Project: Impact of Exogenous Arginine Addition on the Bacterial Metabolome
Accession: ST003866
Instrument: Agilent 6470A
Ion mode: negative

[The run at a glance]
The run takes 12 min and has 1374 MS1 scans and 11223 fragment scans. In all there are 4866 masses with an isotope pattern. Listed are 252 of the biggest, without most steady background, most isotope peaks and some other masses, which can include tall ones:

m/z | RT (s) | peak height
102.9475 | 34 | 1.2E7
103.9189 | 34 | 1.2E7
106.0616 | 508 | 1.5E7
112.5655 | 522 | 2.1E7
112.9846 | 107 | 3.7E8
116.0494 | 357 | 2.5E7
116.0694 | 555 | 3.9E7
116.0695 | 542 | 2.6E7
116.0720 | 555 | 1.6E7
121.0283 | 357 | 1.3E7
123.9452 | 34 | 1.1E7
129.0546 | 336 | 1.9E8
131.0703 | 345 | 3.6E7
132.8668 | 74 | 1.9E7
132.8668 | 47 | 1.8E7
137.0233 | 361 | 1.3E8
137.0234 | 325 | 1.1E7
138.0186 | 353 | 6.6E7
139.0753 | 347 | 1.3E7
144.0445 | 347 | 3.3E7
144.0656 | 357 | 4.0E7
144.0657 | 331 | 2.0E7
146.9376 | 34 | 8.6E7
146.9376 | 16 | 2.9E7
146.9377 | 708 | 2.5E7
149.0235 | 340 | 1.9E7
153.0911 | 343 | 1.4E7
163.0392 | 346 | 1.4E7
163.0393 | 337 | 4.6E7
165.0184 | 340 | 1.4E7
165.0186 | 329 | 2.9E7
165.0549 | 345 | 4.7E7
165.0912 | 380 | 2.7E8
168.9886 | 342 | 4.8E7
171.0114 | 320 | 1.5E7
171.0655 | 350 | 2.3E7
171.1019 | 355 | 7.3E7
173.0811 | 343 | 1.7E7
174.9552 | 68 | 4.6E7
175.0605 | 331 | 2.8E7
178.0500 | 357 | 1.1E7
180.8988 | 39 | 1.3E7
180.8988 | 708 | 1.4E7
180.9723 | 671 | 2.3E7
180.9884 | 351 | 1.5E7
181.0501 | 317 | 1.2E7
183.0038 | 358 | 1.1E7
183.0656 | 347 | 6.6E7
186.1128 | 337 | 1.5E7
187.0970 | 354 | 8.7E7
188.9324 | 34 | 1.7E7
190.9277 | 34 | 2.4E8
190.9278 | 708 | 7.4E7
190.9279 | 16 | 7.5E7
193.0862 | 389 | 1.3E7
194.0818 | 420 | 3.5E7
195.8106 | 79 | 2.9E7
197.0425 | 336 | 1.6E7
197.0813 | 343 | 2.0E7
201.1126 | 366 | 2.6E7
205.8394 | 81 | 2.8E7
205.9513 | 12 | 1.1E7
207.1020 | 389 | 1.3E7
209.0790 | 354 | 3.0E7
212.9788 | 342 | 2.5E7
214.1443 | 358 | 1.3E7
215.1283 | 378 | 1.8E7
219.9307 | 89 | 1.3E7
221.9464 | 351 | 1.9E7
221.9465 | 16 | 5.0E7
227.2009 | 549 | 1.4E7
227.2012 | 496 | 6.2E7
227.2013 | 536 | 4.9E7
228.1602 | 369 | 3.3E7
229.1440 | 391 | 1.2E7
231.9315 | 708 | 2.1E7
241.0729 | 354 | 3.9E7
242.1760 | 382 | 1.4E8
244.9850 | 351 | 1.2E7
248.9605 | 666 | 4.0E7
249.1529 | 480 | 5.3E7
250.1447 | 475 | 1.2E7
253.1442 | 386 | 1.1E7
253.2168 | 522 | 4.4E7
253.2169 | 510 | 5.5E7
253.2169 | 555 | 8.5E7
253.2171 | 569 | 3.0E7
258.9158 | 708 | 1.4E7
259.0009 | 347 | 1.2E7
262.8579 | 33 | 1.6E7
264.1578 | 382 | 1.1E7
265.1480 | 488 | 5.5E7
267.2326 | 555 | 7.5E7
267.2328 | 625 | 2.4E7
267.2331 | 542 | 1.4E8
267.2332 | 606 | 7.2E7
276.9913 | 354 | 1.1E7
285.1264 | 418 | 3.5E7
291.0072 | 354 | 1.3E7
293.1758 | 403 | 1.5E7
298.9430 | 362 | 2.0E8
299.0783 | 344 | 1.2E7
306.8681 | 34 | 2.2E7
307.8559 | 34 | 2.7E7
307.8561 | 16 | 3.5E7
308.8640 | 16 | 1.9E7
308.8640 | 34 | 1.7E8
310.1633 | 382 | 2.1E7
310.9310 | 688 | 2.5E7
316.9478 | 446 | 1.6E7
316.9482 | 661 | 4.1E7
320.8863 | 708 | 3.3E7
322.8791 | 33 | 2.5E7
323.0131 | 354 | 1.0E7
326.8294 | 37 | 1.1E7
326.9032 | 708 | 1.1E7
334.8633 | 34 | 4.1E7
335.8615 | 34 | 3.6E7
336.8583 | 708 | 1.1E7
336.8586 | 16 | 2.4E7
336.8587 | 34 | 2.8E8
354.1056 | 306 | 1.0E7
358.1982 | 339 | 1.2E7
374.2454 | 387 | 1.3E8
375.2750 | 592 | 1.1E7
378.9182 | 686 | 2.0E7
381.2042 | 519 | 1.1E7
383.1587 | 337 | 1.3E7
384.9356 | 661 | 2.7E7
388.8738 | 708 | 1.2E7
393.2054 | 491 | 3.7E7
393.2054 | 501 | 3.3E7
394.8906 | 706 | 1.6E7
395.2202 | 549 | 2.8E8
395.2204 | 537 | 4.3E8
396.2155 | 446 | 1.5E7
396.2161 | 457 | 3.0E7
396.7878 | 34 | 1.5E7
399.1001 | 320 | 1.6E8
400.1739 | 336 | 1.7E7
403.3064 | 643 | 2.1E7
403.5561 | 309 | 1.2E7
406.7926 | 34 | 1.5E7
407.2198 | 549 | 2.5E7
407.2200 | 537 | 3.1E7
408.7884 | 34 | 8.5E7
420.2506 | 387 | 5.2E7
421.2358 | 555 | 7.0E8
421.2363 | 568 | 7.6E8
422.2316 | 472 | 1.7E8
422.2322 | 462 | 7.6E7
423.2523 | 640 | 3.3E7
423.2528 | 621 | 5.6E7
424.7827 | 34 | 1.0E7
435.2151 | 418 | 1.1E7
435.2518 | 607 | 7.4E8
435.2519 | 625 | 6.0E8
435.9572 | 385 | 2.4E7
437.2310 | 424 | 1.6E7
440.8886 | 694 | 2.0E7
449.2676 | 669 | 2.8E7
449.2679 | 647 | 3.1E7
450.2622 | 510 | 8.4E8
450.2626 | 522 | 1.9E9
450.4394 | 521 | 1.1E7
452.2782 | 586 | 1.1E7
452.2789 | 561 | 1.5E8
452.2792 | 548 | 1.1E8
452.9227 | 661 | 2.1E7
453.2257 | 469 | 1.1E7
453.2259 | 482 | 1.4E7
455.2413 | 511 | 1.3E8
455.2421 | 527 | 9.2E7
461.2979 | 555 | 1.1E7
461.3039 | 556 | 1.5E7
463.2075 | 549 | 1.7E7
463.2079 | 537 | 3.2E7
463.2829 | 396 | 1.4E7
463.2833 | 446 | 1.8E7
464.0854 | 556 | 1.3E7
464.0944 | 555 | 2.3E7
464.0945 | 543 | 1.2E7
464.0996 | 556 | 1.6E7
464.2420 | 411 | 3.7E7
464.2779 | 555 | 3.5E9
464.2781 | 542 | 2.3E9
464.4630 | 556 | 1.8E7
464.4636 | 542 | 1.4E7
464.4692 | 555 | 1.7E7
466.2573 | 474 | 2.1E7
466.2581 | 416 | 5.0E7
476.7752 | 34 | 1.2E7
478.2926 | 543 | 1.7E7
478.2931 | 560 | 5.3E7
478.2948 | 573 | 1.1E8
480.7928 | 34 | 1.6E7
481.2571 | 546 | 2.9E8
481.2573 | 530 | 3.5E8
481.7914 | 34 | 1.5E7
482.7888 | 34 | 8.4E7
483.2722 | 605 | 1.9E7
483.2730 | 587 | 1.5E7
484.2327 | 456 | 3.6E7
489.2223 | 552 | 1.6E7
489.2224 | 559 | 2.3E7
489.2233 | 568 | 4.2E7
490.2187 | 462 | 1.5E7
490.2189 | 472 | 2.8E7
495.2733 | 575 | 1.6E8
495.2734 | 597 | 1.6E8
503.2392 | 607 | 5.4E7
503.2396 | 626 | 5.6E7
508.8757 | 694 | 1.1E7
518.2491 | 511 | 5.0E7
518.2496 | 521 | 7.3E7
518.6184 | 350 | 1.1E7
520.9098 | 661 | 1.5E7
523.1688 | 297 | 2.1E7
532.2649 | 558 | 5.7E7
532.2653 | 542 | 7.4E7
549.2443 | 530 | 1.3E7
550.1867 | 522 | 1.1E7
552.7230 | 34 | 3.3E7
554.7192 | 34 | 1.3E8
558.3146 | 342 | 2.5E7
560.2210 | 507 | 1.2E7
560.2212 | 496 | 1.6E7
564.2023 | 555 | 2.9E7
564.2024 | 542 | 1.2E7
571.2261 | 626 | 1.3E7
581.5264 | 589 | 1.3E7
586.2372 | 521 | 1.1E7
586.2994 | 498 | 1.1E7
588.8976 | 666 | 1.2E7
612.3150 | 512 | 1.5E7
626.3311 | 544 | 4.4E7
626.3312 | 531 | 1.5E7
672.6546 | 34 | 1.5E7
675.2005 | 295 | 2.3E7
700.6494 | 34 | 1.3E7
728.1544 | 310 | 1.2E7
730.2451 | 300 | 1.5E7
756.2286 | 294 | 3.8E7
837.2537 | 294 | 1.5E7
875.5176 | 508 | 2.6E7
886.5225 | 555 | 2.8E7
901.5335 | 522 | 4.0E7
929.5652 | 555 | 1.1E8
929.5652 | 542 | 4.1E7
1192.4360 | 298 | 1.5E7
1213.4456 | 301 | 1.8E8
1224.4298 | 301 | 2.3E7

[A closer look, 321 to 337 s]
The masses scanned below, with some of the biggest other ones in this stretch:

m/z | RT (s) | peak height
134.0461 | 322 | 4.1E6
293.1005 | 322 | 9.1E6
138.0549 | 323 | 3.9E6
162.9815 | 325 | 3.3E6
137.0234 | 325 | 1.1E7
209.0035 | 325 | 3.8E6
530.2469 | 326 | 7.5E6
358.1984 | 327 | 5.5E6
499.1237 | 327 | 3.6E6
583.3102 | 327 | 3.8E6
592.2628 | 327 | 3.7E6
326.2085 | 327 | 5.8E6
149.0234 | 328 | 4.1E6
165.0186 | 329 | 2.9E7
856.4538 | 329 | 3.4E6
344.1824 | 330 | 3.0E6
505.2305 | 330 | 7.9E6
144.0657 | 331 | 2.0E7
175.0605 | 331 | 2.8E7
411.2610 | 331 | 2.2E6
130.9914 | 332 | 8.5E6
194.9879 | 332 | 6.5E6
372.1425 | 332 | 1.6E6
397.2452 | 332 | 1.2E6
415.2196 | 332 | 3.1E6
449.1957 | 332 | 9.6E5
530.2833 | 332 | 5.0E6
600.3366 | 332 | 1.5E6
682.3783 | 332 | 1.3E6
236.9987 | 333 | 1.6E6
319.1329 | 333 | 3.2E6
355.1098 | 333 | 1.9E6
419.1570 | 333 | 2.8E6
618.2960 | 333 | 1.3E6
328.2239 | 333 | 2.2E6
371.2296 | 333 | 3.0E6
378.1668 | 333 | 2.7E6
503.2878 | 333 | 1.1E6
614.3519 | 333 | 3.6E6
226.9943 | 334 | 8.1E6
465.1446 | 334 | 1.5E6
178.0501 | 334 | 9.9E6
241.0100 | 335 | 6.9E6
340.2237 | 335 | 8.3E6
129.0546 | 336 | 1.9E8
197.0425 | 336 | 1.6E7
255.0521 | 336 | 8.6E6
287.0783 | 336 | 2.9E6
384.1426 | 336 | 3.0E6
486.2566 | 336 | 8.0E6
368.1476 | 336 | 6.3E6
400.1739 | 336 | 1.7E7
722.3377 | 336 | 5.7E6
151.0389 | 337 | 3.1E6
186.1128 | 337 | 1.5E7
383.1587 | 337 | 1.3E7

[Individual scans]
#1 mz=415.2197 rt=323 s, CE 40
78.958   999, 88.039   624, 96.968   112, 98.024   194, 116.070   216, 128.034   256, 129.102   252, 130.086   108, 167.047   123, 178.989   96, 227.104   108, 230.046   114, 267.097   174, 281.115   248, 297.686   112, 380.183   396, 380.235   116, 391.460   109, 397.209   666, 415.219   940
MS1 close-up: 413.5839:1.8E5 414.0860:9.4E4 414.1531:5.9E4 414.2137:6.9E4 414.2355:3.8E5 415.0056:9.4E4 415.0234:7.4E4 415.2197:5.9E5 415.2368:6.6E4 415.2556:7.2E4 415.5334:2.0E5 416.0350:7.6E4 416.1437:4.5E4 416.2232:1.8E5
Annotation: Mass differences fit H2O to 397.209, H2O + NH3 to 380.183.

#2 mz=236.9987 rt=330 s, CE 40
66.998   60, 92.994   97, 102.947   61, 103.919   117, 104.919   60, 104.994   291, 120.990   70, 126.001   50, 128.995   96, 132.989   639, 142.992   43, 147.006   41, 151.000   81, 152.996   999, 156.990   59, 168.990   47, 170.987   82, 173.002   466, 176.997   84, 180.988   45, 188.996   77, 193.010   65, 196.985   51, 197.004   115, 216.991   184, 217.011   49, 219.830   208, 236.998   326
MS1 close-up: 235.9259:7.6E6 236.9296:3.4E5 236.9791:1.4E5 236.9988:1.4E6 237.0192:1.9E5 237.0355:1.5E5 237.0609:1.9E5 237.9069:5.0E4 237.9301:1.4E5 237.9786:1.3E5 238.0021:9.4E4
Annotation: The ion is C6H3F6O3-. Confidence 0.98.
Peak assignments: 92.994 C3F3-; 104.994 C4F3-; 120.990 C4F3O-; 142.992 C4F5- loss of C2H3FO3; 156.990 C4HF4O2- loss of C2H2F2O; 173.002 C5H2F5O- loss of CHFO2; 176.997 C4H2F5O2- loss of C2HFO; 180.988 C6HF4O2-; 188.996 C5H2F5O2- loss of CHFO; 193.010 C5H3F6O- loss of CO2; 216.991 C6H2F5O3- loss of HF; 236.998 precursor

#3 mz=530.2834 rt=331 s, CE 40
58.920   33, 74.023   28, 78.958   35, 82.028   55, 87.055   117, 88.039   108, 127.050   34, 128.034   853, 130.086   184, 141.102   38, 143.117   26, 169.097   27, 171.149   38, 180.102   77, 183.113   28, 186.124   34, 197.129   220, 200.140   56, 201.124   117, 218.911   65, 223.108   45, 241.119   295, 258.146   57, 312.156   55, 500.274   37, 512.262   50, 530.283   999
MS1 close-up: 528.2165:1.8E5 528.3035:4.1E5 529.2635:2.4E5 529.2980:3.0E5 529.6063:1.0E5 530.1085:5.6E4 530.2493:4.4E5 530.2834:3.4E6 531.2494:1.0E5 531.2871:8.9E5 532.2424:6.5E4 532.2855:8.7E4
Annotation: The ion is C23H40N5O9-. Confidence 0.91.
Peak assignments: 82.028 C4H4NO-; 87.055 C3H7N2O-; 88.039 C3H6NO2-; 127.050 C5H7N2O2-; 128.034 C5H6NO3-; 130.086 C6H12NO2-; 141.102 C7H13N2O-; 171.149 C9H19N2O-; 180.102 C10H14NO2-; 186.124 C8H16N3O2-; 197.129 C10H17N2O2-; 200.140 C9H18N3O2-; 201.124 C9H17N2O3-; 223.108 C11H15N2O3-; 312.156 C14H22N3O5-; 500.274 C22H38N5O8- loss of CH2O; 530.283 precursor

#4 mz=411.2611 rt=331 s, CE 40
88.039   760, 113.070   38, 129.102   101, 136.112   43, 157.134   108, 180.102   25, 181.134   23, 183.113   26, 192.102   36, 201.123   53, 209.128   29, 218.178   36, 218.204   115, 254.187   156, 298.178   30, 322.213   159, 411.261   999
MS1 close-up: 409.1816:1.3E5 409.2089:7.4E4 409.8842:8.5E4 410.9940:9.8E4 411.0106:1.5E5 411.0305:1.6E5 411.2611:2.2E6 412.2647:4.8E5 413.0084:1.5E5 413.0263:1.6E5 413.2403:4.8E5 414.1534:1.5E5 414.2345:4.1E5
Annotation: The ion is C20H35N4O5-. Confidence 1.00.
Peak assignments: 88.039 C3H6NO2-; 113.070 C5H9N2O-; 129.102 C6H13N2O-; 136.112 C9H14N-; 157.134 C8H17N2O-; 192.102 C11H14NO2-; 201.123 C9H17N2O3-; 322.213 C17H28N3O3- loss of C3H7NO2; 411.261 precursor

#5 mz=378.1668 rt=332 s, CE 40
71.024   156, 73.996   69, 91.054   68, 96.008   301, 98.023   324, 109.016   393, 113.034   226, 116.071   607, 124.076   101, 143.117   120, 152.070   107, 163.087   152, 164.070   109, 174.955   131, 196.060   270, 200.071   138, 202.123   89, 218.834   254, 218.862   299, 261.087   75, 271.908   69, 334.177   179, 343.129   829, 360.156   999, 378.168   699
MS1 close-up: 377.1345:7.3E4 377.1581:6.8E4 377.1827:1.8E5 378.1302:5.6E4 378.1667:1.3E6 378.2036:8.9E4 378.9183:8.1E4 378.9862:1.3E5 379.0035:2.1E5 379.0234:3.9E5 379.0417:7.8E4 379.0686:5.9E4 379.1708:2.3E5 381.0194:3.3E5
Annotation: [M-H]- of C18H25N3O6; a weak lead is Asp-Val-Phe, CC(C)C(NC(=O)C(N)CC(=O)O)C(=O)NC(Cc1ccccc1)C(=O)O or something close to it. Confidence 0.52.
Peak assignments: 71.024 C2H3N2O-; 91.054 C7H7-; 96.008 C4H2NO2-; 98.023 C4H4NO2-; 113.034 C4H5N2O2-; 116.071 C5H10NO2-; 124.076 C7H10NO-; 143.117 C7H15N2O-; 152.070 C8H10NO2-; 163.087 C9H11N2O-; 164.070 C9H10NO2-; 196.060 C9H10NO4-; 200.071 C12H10NO2-; 202.123 C13H16NO-; 261.087 C13H13N2O4-; 334.177 C17H24N3O4- loss of CO2; 343.129 C18H19N2O5- loss of H2O + NH3; 360.156 C18H22N3O5- loss of H2O; 378.168 precursor

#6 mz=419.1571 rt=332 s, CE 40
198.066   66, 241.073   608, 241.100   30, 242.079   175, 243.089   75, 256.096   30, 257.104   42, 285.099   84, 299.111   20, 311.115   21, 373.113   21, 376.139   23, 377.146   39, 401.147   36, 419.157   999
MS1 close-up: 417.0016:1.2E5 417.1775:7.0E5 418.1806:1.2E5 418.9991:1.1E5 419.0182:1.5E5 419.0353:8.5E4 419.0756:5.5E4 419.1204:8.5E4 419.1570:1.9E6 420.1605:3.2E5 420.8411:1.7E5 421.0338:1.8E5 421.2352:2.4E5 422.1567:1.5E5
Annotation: Likely formula C19H24N4O7 ([M-H]-, ion C19H23N4O7-). Confidence 0.72.
Chance of each structure for C19H24N4O7 [M-H]-: CC(=O)N1c2cc(C)c(C)cc2N(CC(O)C(O)C(O)CO)c2[nH]c(=O)[nH]c(=O)c21 (in silico) 0.11; Cc1cc2nc3c(=O)n(C(C)O)c(=O)nc-3n(CC(O)C(O)C(O)CO)c2cc1C 0.03; none of these 0.86
Peak assignments: 198.066 C11H8N3O-; 241.100 C7H17N2O7-; 256.096 C15H14NO3-; 257.104 C13H13N4O2-; 377.146 C17H21N4O6- loss of C2H2O; 401.147 C19H21N4O6- loss of H2O; 419.157 precursor

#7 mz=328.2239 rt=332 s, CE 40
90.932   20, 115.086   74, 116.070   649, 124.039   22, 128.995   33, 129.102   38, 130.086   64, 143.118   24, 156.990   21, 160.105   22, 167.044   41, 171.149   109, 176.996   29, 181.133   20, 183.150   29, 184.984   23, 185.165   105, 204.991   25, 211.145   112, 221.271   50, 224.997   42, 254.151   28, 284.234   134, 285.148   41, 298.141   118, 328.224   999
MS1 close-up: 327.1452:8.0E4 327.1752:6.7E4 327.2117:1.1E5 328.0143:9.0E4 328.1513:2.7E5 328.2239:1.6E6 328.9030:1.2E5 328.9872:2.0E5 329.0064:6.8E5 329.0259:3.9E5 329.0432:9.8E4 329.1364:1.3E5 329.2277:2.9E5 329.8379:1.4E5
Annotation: Likely formula C16H31N3O4 ([M-H]-, ion C16H30N3O4-). Confidence 0.98.
Peak assignments: 115.086 C5H11N2O-; 116.070 C5H10NO2-; 128.995 C3HN2O4-; 129.102 C6H13N2O-; 130.086 C6H12NO2-; 167.044 C7H7N2O3-; 171.149 C9H19N2O-; 183.150 C10H19N2O-; 185.165 C10H21N2O-; 211.145 C11H19N2O2-; 254.151 C12H20N3O3- loss of C4H10O; 284.234 C15H30N3O2- loss of CO2; 328.224 precursor

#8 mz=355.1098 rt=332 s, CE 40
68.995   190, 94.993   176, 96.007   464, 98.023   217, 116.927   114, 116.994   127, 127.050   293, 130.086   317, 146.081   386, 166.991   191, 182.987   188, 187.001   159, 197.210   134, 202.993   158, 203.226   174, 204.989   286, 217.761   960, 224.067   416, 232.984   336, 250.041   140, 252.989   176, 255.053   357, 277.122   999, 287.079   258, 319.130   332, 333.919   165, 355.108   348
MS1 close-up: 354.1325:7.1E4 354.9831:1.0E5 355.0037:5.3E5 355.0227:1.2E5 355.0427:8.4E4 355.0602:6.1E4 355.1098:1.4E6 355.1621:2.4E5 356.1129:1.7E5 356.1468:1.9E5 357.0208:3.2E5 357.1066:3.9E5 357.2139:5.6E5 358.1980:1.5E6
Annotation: Likely formula C13H24N2O5S ([M+Cl]-, ion C13H24ClN2O5S-). This ion alone may not settle the call. Confidence 0.88.
Peak assignments: 96.007 C4H2NO2-; 98.023 C4H4NO2-; 116.994 C2HN2O4-; 127.050 C5H7N2O2-; 130.086 C6H12NO2-; 146.081 C6H12NO3-; 204.989 C7H6ClO5-; 224.067 C8H15ClNO4-; 319.130 C13H23N2O5S- loss of HCl; 355.108 precursor

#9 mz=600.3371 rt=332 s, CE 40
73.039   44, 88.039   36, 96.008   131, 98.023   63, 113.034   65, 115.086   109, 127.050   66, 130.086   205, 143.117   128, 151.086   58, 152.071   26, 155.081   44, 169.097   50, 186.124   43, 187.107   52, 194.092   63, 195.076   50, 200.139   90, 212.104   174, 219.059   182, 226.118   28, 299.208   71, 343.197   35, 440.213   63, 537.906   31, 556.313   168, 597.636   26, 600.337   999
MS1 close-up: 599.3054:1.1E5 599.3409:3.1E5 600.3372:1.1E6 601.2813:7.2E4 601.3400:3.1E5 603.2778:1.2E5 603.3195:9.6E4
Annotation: No annotation.

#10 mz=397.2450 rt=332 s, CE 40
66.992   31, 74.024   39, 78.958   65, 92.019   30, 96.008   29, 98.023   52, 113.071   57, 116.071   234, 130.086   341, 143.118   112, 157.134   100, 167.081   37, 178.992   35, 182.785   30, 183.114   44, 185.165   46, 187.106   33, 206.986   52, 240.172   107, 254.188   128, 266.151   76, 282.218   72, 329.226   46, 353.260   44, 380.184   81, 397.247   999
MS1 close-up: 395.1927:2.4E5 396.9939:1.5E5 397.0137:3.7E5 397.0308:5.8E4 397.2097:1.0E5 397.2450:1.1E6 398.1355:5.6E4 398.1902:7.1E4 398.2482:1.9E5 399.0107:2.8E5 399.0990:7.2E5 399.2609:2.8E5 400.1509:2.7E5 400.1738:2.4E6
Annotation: Likely formula C19H34N4O5 ([M-H]-, ion C19H33N4O5-). Confidence 0.97.
Peak assignments: 74.024 C2H4NO2-; 96.008 C4H2NO2-; 98.023 C4H4NO2-; 113.071 C5H9N2O-; 116.071 C5H10NO2-; 130.086 C6H12NO2-; 143.118 C7H15N2O-; 157.134 C8H17N2O-; 167.081 C8H11N2O2-; 183.114 C9H15N2O2-; 185.165 C10H21N2O-; 187.106 C8H15N2O3-; 282.218 C15H28N3O2-; 397.247 precursor

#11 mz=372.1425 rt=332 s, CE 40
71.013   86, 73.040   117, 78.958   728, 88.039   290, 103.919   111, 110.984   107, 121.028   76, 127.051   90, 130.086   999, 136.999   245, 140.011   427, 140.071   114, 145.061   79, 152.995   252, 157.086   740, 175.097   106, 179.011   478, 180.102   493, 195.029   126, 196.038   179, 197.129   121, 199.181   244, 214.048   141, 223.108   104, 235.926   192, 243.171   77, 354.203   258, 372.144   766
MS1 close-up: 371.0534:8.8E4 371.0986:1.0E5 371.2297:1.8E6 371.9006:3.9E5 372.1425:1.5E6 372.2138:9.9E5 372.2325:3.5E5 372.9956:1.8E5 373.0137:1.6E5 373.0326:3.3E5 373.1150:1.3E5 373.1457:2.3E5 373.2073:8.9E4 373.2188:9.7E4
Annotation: Tentative composition C13H27NO9P-. This ion alone may not settle the call. Confidence 0.58. The spectrum may be mixed.
Peak assignments: 71.013 C3H3O2-; 78.958 O3P-; 88.039 C3H6NO2-; 110.984 CH4O4P-; 121.028 C7H5O2-; 127.051 C3H12O3P-; 130.086 C6H12NO2-; 136.999 C3H6O4P-; 140.011 C2H7NO4P-; 140.071 C7H10NO2-; 152.995 C3H6O5P-; 157.086 C8H13O3-; 175.097 C8H15O4-; 180.102 C10H14NO2-; 195.029 C9H7O5-; 197.129 C8H22O3P-; 214.048 C5H13NO6P-; 223.108 C9H20O4P-; 372.144 precursor

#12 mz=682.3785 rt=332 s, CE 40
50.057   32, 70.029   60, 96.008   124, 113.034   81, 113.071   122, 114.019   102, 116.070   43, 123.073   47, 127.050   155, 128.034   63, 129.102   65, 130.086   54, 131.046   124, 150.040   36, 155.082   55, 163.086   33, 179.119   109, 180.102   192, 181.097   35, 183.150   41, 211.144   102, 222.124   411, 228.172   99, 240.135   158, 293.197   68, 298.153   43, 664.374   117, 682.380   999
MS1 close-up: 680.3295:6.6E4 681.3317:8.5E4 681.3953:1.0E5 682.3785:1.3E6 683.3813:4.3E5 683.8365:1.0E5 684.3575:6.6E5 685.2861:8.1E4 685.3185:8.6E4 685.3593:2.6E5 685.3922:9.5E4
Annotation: No confident match or formula.

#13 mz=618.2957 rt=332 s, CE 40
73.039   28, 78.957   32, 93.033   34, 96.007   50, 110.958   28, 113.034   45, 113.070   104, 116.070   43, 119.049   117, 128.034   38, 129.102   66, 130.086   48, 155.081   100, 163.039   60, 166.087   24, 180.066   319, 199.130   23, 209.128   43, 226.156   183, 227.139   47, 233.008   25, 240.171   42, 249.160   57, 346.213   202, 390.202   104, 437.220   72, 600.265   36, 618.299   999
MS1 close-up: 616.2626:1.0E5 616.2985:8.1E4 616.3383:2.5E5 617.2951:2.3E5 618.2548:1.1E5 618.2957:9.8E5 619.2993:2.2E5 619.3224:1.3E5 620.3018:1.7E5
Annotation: Unassigned.

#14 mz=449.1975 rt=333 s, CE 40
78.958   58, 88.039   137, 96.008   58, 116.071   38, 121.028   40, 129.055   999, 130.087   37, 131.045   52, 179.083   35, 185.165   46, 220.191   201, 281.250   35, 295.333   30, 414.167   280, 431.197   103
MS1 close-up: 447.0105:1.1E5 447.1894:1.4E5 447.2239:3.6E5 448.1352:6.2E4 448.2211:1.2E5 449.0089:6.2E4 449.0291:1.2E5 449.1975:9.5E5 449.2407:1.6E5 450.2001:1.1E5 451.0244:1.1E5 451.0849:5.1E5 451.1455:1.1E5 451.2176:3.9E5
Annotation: Likely formula C21H30N4O7 ([M-H]-, ion C21H29N4O7-). This scan alone may not settle the call. Confidence 0.88.
Peak assignments: 88.039 C3H6NO2-; 96.008 C4H2NO2-; 121.028 C7H5O2-; 129.055 C6H9O3-; 131.045 C4H7N2O3-; 185.165 C10H21N2O-; 414.167 C21H24N3O6- loss of H2O + NH3

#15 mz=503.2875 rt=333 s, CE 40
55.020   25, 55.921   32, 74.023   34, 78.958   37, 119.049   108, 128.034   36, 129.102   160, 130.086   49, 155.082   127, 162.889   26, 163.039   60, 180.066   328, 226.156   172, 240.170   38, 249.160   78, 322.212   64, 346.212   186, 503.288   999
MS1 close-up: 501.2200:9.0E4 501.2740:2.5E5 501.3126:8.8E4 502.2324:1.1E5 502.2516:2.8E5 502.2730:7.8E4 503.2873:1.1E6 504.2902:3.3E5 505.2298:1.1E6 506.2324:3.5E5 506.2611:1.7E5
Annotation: Tentative composition C26H39N4O6-. Confidence 0.66.
Peak assignments: 55.020 C3H3O-; 74.023 C2H4NO2-; 119.049 C8H7O-; 128.034 C5H6NO3-; 129.102 C6H13N2O-; 130.086 C6H12NO2-; 155.082 C7H11N2O2-; 163.039 C9H7O3-; 180.066 C9H10NO3-; 226.156 C11H20N3O2-; 240.170 C12H22N3O2-; 503.288 precursor

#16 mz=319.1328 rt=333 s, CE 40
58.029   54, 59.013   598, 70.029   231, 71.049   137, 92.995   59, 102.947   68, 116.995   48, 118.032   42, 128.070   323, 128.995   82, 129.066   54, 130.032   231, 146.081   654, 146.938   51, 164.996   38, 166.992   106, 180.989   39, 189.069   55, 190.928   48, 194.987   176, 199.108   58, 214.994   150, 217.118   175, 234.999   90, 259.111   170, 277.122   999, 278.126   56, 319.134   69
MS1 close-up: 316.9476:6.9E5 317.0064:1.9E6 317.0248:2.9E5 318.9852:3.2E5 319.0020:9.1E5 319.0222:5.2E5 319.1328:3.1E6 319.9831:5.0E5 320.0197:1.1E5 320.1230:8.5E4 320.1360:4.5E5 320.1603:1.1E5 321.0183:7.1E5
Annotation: Elutes with scan 8, and the two masses fit one molecule, C13H24N2O5S, as [M+Cl]- there and [M-H]- here. So this ion is probably C13H23N2O5S-.
Peak assignments: 58.029 C2H4NO-; 59.013 C2H3O2-; 70.029 C3H4NO-; 71.049 C4H7O-; 116.995 C2HN2O4-; 118.032 C4H8NOS-; 128.070 C6H10NO2-; 128.995 C3HN2O4-; 129.066 C5H9N2O2-; 130.032 C5H8NOS-; 146.081 C6H12NO3-; 189.069 C7H13N2O2S-; 199.108 C9H15N2O3-; 217.118 C9H17N2O4-; 259.111 C11H19N2O3S- loss of C2H4O2; 277.122 C11H21N2O4S- loss of C2H2O; 319.134 precursor

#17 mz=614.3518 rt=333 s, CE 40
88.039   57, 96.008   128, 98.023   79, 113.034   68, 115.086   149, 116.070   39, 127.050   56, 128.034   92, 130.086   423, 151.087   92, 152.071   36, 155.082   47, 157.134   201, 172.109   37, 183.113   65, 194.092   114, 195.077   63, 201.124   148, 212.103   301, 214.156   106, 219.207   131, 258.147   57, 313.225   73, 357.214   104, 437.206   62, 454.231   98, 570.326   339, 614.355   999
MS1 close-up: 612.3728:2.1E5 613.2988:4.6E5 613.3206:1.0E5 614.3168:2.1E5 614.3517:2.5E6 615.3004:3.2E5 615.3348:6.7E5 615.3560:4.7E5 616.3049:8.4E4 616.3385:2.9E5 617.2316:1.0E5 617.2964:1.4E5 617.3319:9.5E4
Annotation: Tentative composition C27H48N7O9-. Confidence 0.52.
Peak assignments: 88.039 C3H6NO2-; 96.008 C4H2NO2-; 98.023 C4H4NO2-; 113.034 C4H5N2O2-; 115.086 C5H11N2O-; 116.070 C5H10NO2-; 127.050 C5H7N2O2-; 128.034 C5H6NO3-; 130.086 C6H12NO2-; 151.087 C8H11N2O-; 152.071 C8H10NO2-; 155.082 C7H11N2O2-; 157.134 C8H17N2O-; 172.109 C7H14N3O2-; 183.113 C9H15N2O2-; 194.092 C9H12N3O2-; 195.077 C9H11N2O3-; 201.124 C9H17N2O3-; 212.103 C9H14N3O3-; 214.156 C10H20N3O2-; 219.207 C11H27N2O2-; 570.326 C25H44N7O8- loss of C2H4O

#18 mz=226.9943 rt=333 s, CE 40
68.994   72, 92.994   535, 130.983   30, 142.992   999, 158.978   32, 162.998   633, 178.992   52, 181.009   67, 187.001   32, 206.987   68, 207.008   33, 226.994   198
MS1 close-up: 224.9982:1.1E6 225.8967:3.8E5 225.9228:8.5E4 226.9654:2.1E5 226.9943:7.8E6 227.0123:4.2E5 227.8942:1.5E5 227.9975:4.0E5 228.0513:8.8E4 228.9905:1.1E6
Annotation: The ion is C5H2F7O2-. Confidence 0.97.
Peak assignments: 68.994 CF3-; 92.994 C3F3-; 142.992 C4F5- loss of CH2F2O2; 162.998 C4HF6- loss of CHFO2; 178.992 C4HF6O- loss of CHFO; 206.987 C5HF6O2- loss of HF; 226.994 precursor

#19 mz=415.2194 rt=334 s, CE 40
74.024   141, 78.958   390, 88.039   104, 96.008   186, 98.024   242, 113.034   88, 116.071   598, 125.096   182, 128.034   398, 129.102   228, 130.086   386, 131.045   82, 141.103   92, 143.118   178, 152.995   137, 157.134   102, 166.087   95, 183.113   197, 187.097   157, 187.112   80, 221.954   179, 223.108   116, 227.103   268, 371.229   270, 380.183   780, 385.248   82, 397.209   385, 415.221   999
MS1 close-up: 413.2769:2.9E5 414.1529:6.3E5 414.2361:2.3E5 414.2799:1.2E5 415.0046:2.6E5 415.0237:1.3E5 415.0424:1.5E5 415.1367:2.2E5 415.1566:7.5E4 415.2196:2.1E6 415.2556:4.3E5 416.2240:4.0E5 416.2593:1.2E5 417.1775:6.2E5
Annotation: Likely formula C18H32N4O7 ([M-H]-, ion C18H31N4O7-). Confidence 0.92. Class: Polypeptides. This scan alone may not settle the call.
Peak assignments: 74.024 C2H4NO2-; 88.039 C3H6NO2-; 96.008 C4H2NO2-; 98.024 C4H4NO2-; 113.034 C4H5N2O2-; 116.071 C5H10NO2-; 125.096 C8H13O-; 128.034 C5H6NO3-; 129.102 C6H13N2O-; 130.086 C6H12NO2-; 131.045 C4H7N2O3-; 141.103 C7H13N2O-; 143.118 C7H15N2O-; 157.134 C8H17N2O-; 166.087 C9H12NO2-; 183.113 C9H15N2O2-; 187.112 C13H15O-; 223.108 C11H15N2O3-; 227.103 C10H15N2O4-; 371.229 C17H31N4O5- loss of CO2; 380.183 C18H26N3O6- loss of H2O + NH3; 397.209 C18H29N4O6- loss of H2O; 415.221 precursor

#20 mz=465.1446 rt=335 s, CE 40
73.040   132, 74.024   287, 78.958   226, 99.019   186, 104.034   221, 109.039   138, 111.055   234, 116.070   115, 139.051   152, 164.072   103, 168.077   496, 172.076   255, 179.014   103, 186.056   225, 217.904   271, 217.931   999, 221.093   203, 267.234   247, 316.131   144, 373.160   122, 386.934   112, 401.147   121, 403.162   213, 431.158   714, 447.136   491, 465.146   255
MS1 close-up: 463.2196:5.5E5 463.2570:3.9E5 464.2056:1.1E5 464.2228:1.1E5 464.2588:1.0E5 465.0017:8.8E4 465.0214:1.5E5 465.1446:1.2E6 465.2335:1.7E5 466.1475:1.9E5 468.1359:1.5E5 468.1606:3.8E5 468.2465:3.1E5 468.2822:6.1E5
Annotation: Mass differences fit H2S to 431.158.

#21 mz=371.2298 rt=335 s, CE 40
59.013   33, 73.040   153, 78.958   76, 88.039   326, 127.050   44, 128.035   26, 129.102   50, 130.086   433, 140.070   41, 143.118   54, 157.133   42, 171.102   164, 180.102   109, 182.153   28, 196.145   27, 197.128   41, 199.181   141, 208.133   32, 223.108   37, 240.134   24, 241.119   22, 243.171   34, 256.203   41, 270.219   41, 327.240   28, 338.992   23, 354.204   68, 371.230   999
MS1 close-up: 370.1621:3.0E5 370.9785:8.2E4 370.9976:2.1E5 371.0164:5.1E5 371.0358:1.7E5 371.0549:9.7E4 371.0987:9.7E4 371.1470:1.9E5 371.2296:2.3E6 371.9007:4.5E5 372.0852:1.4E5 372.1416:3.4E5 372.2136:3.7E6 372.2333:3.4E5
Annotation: Likely formula C17H32N4O5 ([M-H]-, ion C17H31N4O5-). Confidence 0.98.
Peak assignments: 59.013 C2H3O2-; 73.040 C2H5N2O-; 88.039 C3H6NO2-; 127.050 C5H7N2O2-; 128.035 C5H6NO3-; 129.102 C6H13N2O-; 130.086 C6H12NO2-; 140.070 C7H10NO2-; 143.118 C7H15N2O-; 157.133 C8H17N2O-; 171.102 C9H15O3-; 180.102 C10H14NO2-; 182.153 C11H20NO-; 197.128 C10H17N2O2-; 199.181 C11H23N2O-; 208.133 C12H18NO2-; 223.108 C11H15N2O3-; 240.134 C11H18N3O3-; 243.171 C12H23N2O3-; 256.203 C13H26N3O2-; 270.219 C14H28N3O2-; 327.240 C16H31N4O3- loss of CO2; 354.204 C17H28N3O5- loss of NH3; 371.230 precursor

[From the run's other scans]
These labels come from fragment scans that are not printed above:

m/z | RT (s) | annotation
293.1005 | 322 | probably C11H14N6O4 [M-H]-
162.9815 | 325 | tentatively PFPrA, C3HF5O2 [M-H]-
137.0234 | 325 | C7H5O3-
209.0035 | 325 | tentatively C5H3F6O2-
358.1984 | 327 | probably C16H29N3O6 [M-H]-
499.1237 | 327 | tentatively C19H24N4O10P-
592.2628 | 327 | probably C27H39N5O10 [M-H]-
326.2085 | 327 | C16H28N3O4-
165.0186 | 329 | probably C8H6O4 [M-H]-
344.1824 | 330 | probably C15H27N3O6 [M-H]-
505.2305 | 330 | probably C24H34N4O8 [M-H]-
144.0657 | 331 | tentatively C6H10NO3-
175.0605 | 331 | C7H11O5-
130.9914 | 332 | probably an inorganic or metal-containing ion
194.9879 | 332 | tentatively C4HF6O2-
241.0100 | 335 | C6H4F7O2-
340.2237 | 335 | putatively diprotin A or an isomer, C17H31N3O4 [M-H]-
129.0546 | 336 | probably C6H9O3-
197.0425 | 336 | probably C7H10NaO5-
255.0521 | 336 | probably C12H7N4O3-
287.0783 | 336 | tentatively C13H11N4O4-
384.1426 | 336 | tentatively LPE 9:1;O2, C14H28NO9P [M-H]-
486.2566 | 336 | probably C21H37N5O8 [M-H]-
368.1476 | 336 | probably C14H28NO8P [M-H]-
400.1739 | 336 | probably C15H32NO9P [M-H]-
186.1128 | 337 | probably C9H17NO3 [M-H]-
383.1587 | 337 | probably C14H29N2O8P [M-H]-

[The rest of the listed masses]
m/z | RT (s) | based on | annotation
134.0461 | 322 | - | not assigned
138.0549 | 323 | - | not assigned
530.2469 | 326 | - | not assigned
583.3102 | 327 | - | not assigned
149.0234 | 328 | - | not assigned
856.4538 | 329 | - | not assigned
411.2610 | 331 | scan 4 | C20H35N4O5-
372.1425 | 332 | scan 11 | tentatively C13H27NO9P- (the spectrum may be mixed)
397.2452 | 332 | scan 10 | probably C19H34N4O5 [M-H]-
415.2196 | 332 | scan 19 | probably C18H32N4O7 [M-H]-
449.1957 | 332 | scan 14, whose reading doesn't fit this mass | not assigned
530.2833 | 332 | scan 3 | C23H40N5O9-
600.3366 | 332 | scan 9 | not assigned
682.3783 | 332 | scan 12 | not assigned
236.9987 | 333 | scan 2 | C6H3F6O3-
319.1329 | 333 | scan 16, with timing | probably [M-H]- of the molecule that gives 355.1098 (C13H24N2O5S)
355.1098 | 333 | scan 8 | probably C13H24N2O5S [M+Cl]-
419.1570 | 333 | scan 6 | probably C19H24N4O7 [M-H]-
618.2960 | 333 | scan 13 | not assigned
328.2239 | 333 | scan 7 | probably C16H31N3O4 [M-H]-
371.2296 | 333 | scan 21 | probably C17H32N4O5 [M-H]-
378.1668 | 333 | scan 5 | tentatively Asp-Val-Phe or an isomer, C18H25N3O6 [M-H]-
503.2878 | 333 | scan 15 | tentatively C26H39N4O6-
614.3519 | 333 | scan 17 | tentatively C27H48N7O9-
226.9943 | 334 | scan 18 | C5H2F7O2-
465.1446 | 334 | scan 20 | not assigned
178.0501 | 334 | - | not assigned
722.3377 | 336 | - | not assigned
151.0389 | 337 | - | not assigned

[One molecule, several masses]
- At 333 s, 2 masses probably come from one molecule, C13H24N2O5S: 355.1098 [M+Cl]- and 319.1329 [M-H]-.